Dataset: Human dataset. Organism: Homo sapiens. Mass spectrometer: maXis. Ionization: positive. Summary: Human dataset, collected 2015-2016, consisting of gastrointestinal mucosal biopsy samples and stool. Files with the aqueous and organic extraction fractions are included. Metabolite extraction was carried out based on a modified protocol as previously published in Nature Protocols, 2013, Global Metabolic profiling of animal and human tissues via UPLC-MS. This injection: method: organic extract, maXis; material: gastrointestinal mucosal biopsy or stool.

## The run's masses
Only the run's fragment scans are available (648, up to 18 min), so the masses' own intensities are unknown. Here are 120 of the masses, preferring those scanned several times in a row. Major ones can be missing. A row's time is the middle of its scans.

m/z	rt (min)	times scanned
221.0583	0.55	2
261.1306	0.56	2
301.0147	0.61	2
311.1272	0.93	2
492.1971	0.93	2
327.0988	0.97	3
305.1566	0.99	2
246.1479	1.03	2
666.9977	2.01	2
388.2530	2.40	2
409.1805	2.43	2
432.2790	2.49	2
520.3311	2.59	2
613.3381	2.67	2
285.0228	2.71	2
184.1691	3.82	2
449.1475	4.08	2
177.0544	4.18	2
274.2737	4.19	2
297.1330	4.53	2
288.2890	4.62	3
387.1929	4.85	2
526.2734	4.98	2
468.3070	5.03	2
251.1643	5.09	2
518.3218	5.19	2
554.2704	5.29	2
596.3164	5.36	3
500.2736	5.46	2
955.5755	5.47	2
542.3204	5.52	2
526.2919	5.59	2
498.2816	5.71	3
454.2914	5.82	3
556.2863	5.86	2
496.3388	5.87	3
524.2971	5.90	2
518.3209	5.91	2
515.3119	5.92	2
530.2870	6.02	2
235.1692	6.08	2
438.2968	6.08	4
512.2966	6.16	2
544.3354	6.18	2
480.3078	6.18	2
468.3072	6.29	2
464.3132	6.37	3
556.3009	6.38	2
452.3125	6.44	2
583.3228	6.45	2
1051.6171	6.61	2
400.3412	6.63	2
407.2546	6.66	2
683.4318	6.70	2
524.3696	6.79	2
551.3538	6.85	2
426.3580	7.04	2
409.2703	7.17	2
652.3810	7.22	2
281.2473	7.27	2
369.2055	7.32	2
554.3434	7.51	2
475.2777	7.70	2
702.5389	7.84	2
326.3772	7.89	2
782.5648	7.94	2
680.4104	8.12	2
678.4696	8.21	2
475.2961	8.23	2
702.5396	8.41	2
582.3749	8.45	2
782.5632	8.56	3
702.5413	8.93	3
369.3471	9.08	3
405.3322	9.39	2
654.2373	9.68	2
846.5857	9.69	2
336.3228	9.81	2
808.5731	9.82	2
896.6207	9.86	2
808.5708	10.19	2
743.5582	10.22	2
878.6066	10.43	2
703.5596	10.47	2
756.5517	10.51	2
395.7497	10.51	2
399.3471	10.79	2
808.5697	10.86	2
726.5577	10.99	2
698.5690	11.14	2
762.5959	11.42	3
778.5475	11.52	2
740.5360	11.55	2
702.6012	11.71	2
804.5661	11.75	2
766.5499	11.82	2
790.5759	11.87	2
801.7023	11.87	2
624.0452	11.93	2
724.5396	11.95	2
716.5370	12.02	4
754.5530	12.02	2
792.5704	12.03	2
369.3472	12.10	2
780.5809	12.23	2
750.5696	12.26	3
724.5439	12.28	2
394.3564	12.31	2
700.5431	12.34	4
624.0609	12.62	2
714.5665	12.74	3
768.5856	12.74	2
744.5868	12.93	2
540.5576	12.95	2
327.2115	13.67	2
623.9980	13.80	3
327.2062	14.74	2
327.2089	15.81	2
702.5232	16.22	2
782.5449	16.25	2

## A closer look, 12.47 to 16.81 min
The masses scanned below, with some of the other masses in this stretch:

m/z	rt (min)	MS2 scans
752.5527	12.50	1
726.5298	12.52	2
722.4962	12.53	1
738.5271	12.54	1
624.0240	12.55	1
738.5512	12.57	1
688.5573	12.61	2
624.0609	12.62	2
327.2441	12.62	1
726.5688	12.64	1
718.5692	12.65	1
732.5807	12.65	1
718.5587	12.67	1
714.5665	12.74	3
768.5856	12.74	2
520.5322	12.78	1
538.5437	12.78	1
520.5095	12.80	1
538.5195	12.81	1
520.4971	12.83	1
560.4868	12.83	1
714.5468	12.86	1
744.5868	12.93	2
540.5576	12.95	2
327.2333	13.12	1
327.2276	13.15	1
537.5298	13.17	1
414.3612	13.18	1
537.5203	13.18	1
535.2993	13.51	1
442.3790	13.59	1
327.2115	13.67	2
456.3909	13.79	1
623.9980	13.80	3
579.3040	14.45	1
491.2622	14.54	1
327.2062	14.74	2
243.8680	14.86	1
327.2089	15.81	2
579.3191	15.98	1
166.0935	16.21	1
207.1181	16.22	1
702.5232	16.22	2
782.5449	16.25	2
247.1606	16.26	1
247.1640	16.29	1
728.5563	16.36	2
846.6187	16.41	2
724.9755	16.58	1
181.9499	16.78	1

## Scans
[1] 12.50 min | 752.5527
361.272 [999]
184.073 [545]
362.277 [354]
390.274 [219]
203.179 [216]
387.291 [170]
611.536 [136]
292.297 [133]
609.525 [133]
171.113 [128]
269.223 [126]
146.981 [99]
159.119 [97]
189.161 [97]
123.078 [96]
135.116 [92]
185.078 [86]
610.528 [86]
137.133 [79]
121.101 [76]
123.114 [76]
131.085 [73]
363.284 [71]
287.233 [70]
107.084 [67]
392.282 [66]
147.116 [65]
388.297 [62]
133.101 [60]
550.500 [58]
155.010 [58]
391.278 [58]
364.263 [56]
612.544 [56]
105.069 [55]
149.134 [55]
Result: Best ion formula, uncertain: C43H79NO7P+. Class: Glycerophospholipids. This scan alone may not settle the call.
Annotated peaks: m/z 105.069 C8H9+ | m/z 107.084 C8H11+ | m/z 121.101 C9H13+ | m/z 131.085 C10H11+ | m/z 133.101 C10H13+ | m/z 135.116 C10H15+ | m/z 137.133 C10H17+ | m/z 147.116 C11H15+ | m/z 155.010 C3H8O5P+ | m/z 203.179 C15H23+ | m/z 292.297 C20H38N+ | m/z 361.272 C23H37O3+ | m/z 387.291 C25H39O3+ | m/z 390.274 C20H41NO4P+ | m/z 550.500 C38H64NO+ | m/z 610.528 C37H73NO3P+ loss of C6H6O4 | m/z 611.536 C41H71O3+ loss of C2H8NO4P | m/z 612.544 C37H75NO3P+ loss of C6H4O4

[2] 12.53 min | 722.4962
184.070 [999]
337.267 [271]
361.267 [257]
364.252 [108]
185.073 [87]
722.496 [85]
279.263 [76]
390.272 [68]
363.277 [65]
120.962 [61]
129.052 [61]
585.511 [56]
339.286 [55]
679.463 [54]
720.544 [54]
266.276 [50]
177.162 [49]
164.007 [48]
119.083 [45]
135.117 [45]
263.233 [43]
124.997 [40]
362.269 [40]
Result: Best ion formula, uncertain: C37H73NO10P+.

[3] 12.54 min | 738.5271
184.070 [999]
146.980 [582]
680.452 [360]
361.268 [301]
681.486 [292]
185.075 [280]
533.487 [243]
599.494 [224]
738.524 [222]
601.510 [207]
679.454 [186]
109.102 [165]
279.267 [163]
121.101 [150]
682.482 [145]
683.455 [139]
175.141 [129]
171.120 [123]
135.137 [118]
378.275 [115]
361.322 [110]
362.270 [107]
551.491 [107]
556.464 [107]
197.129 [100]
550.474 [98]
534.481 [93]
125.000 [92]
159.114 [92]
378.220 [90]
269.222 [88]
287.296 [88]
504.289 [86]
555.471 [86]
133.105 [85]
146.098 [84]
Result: Mass differences fit C3H9N to 679.454. Low-mass fragments fit 121.101 C9H13+, 109.102 C8H13+.

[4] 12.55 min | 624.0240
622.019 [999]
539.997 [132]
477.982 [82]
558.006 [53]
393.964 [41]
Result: Reads as inorganic or metal-containing ion. This scan alone may not settle the call.

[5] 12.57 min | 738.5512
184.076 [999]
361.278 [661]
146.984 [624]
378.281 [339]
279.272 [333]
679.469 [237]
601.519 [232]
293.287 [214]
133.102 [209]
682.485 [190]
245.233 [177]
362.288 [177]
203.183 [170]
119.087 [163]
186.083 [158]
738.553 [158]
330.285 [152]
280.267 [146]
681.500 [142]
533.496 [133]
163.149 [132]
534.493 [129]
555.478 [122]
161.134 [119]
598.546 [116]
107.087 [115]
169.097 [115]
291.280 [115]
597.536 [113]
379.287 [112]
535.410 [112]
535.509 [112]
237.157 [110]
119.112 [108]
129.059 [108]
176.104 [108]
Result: Mass differences fit C4H8 to 682.485, C2H8NO4P to 597.536. Low-mass fragments fit 163.149 C12H19+, 133.102 C10H13+.

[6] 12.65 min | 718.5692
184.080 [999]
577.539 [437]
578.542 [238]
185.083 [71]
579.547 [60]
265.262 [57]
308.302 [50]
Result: Composition C40H81NO7P+; not identified further. This scan alone may not settle the call.

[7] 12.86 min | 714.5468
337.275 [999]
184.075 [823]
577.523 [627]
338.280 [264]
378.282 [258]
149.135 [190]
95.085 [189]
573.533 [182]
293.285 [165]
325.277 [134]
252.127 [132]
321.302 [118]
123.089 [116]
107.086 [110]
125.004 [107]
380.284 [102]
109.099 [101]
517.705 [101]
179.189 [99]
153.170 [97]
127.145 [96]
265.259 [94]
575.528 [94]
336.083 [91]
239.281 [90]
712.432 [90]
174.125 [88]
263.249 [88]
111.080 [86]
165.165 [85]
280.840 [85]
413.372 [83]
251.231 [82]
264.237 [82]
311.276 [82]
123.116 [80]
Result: Low-mass fragments fit 165.165 C12H21+, 107.086 C8H11+, 95.085 C7H11+.

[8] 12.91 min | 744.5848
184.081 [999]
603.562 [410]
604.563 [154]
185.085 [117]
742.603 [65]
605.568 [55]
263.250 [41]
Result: Best ion formula, uncertain: C42H83NO7P+. This scan alone may not settle the call.

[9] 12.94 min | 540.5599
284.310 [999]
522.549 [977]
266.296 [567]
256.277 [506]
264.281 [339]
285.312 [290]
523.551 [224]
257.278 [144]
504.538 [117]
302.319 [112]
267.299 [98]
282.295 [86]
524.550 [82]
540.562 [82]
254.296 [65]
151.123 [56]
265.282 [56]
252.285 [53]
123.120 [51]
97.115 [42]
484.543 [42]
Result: Mass differences fit H2O to 522.549, 2 H2O to 504.538. Low-mass fragments fit 151.123 C9H15N2+.

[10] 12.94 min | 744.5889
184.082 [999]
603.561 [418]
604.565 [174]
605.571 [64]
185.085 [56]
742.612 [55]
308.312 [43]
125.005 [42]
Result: Best ion formula, uncertain: C42H83NO7P+. This scan alone may not settle the call.

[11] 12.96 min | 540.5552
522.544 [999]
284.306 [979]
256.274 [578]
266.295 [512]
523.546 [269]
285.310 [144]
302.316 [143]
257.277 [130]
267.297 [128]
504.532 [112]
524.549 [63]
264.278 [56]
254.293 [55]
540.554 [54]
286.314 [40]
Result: Mass differences fit H2O to 522.544, 2 H2O to 504.532.

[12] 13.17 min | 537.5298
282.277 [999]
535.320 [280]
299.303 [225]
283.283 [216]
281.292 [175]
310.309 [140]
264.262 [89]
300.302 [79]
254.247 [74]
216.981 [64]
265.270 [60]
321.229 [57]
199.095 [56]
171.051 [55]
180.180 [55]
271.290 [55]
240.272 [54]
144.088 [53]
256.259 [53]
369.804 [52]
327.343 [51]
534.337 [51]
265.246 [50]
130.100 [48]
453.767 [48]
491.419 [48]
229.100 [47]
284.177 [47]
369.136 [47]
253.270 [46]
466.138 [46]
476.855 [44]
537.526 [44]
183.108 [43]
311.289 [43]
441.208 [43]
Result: [M+H]+ of C34H68N2O2; a weak lead is N-[2-(hexadecanoylamino)ethyl]hexadecanamide, CCCCCCCCCCCCCCCC(=O)NCCNC(=O)CCCCCCCCCCCCCCC or something close to it. This scan alone may not settle the call.
Annotated peaks: m/z 254.247 C16H32NO+ | m/z 281.292 C18H37N2+ | m/z 282.277 C18H36NO+ | m/z 310.309 C20H40NO+

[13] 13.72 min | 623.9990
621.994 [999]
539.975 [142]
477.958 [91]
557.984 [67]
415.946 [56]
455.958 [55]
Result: Reads as inorganic or metal-containing ion.

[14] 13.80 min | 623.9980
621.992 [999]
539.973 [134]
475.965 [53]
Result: Reads as inorganic or metal-containing ion.

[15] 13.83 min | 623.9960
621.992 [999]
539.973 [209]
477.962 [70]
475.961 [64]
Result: Reads as inorganic or metal-containing ion.

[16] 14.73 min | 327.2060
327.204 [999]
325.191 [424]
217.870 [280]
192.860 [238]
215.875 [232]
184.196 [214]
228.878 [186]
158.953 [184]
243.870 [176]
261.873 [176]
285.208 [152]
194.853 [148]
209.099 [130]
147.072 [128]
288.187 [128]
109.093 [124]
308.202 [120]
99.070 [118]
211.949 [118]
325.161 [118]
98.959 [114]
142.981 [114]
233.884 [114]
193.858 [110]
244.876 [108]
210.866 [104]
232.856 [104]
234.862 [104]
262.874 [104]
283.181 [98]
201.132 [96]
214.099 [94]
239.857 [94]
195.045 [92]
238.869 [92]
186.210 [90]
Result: Best ion formula, uncertain: C20H27N2O2+. Much of the strong signal is not assigned to this ion.

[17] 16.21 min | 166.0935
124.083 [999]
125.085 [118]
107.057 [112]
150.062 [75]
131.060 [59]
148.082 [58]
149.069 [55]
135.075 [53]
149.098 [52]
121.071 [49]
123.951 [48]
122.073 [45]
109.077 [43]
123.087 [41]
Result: Mass differences fit C2H2O to 124.083. Formula candidates: C6H13N3NaO+, score 0.09.

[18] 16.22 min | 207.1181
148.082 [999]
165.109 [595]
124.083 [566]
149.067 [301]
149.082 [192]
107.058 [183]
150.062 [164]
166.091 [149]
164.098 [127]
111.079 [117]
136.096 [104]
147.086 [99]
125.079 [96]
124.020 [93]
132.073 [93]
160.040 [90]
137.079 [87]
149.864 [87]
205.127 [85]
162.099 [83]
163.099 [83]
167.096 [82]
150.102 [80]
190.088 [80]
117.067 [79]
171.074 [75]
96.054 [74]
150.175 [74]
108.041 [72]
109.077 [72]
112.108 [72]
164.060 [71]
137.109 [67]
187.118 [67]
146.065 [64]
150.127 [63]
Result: Mass differences fit C2H2O to 165.109.

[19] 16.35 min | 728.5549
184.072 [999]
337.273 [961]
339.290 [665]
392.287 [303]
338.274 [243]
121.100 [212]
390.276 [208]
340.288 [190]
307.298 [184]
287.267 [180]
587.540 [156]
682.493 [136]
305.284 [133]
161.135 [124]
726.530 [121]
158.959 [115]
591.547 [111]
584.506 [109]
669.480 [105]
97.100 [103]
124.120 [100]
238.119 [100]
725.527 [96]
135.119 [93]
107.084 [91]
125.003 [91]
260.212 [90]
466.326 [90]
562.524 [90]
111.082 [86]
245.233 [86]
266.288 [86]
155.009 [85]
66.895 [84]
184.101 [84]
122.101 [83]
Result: Best ion formula, uncertain: C41H79NO7P+. Class: Glycerophospholipids.
Annotated peaks: m/z 97.100 C7H13+ | m/z 111.082 C7H11O+ | m/z 121.100 C9H13+ | m/z 155.009 C3H8O5P+ | m/z 238.119 C9H21NO4P+ | m/z 305.284 C21H37O+ | m/z 307.298 C21H39O+ | m/z 337.273 C21H37O3+ | m/z 339.290 C21H39O3+ | m/z 466.326 C23H49NO6P+ | m/z 584.506 C38H66NO3+ | m/z 587.540 C39H71O3+ loss of C2H8NO4P | m/z 591.547 C35H76O4P+ loss of C6H3NO3 | m/z 669.480 C38H70O7P+ loss of C3H9N

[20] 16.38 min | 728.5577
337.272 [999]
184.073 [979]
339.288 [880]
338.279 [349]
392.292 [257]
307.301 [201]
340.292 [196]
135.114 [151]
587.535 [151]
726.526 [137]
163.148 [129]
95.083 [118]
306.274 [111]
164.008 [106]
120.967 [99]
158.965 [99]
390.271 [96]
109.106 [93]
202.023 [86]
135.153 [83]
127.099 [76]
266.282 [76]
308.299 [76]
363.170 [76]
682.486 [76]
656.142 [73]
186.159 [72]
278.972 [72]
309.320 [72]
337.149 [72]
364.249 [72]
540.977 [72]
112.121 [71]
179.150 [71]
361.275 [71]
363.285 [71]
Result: Composition C41H79NO7P+; not identified further. Class: Glycerophospholipids.
Annotated peaks: m/z 163.148 C12H19+ | m/z 266.282 C18H36N+ | m/z 307.301 C21H39O+ | m/z 337.272 C21H37O3+ | m/z 338.279 C17H41NO3P+ | m/z 339.288 C21H39O3+ | m/z 361.275 C23H37O3+ | m/z 363.170 C20H28O4P+ | m/z 364.249 C21H34NO4+ | m/z 587.535 C39H71O3+ loss of C2H8NO4P

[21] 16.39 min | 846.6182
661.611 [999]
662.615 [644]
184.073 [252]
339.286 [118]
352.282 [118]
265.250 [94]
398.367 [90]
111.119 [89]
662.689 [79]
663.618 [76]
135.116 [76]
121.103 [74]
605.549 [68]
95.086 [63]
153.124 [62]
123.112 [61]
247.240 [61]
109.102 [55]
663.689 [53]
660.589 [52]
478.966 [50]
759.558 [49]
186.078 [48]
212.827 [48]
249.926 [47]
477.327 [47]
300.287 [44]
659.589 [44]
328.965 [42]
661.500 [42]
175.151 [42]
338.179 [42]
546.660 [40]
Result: PS 40:1, C46H88NO10P, [M+H]+; phosphatidylserine by its class-specific fragments.
Annotated peaks: m/z 95.086 C7H11+ | m/z 109.102 C8H13+ | m/z 135.116 C10H15+ | m/z 247.240 C18H31+ | m/z 265.250 C18H33O+ | m/z 300.287 C18H38NO2+ | m/z 352.282 C21H38NO3+ | m/z 605.549 C39H73O4+ | m/z 660.589 C42H78NO4+ loss of C4H11O6P | m/z 661.611 C43H81O4+ loss of C3H8NO6P | m/z 662.615 C39H85NO4P+ loss of C7H4O6 | m/z 759.558 C42H80O9P+ loss of C4H9NO

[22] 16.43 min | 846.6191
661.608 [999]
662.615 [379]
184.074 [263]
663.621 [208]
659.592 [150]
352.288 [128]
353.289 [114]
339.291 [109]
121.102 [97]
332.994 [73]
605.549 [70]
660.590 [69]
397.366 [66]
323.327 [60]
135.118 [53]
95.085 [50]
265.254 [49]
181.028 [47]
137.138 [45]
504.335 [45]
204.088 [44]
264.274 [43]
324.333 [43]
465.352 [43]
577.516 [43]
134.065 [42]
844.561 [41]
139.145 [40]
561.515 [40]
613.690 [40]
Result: Lipid: PS 40:1 (C46H88NO10P, [M+H]+).
Annotated peaks: m/z 95.085 C7H11+ | m/z 121.102 C9H13+ | m/z 265.254 C18H33O+ | m/z 339.291 C21H39O3+ | m/z 397.366 C25H49O3+ | m/z 577.516 C37H69O4+ | m/z 605.549 C39H73O4+ | m/z 660.590 C42H78NO4+ loss of C4H11O6P | m/z 662.615 C39H85NO4P+ loss of C7H4O6

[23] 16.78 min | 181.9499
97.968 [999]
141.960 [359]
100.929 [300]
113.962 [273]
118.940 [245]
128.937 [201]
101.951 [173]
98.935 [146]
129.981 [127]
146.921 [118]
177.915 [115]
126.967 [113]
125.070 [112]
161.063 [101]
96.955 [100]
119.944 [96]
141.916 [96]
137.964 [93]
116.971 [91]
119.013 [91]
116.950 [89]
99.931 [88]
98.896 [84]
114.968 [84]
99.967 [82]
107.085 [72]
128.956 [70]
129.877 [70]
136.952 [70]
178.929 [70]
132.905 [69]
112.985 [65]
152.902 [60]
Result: Reads as inorganic or metal-containing ion. This scan alone may not settle the call.

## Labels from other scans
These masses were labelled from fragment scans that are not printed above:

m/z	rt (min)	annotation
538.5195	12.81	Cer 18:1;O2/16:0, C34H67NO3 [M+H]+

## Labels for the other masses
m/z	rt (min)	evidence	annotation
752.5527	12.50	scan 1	tentatively C43H79NO7P+
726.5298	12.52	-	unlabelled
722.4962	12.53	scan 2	tentatively C37H73NO10P+
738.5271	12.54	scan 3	unlabelled
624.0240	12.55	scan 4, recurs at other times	probably an inorganic or metal-containing ion (perhaps background, or a peak's tail)
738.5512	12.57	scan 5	unlabelled
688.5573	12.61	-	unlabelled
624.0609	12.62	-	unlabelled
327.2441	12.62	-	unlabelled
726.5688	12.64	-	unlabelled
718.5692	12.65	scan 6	probably C40H81NO7P+
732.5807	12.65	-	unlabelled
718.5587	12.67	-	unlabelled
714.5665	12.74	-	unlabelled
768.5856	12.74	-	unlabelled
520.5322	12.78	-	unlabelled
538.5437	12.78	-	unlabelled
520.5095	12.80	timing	probably [M+H-H2O]+ of the molecule that gives 538.5195 (Cer 18:1;O2/16:0)
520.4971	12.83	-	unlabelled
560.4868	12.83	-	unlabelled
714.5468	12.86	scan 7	unlabelled
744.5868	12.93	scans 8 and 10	tentatively C42H83NO7P+
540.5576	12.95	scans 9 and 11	unlabelled
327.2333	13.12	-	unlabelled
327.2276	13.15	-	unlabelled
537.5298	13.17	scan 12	tentatively N-[2-(hexadecanoylamino)ethyl]hexadecanamide or an isomer, C34H68N2O2 [M+H]+, usually a lab contaminant
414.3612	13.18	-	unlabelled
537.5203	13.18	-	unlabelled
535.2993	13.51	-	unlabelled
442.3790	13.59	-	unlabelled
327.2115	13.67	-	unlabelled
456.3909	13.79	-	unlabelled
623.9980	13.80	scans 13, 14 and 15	probably an inorganic or metal-containing ion
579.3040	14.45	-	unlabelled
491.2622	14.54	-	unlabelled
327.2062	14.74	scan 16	tentatively C20H27N2O2+ (the spectrum may be mixed)
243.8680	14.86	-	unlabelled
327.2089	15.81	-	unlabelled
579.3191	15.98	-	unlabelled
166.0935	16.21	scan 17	unlabelled
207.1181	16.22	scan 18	unlabelled
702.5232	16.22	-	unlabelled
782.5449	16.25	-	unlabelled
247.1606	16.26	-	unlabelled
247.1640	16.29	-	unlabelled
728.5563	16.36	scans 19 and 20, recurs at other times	tentatively C41H79NO7P+ (perhaps background, or a peak's tail)
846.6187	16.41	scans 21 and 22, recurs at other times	PS 40:1, C46H88NO10P [M+H]+ (perhaps background, or a peak's tail)
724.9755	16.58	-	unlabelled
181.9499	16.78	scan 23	probably an inorganic or metal-containing ion

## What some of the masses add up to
- At 12.81 min, 2 masses probably come from one molecule, Cer 18:1;O2/16:0 (C34H67NO3): 538.5195 [M+H]+ and 520.5095 [M+H-H2O]+.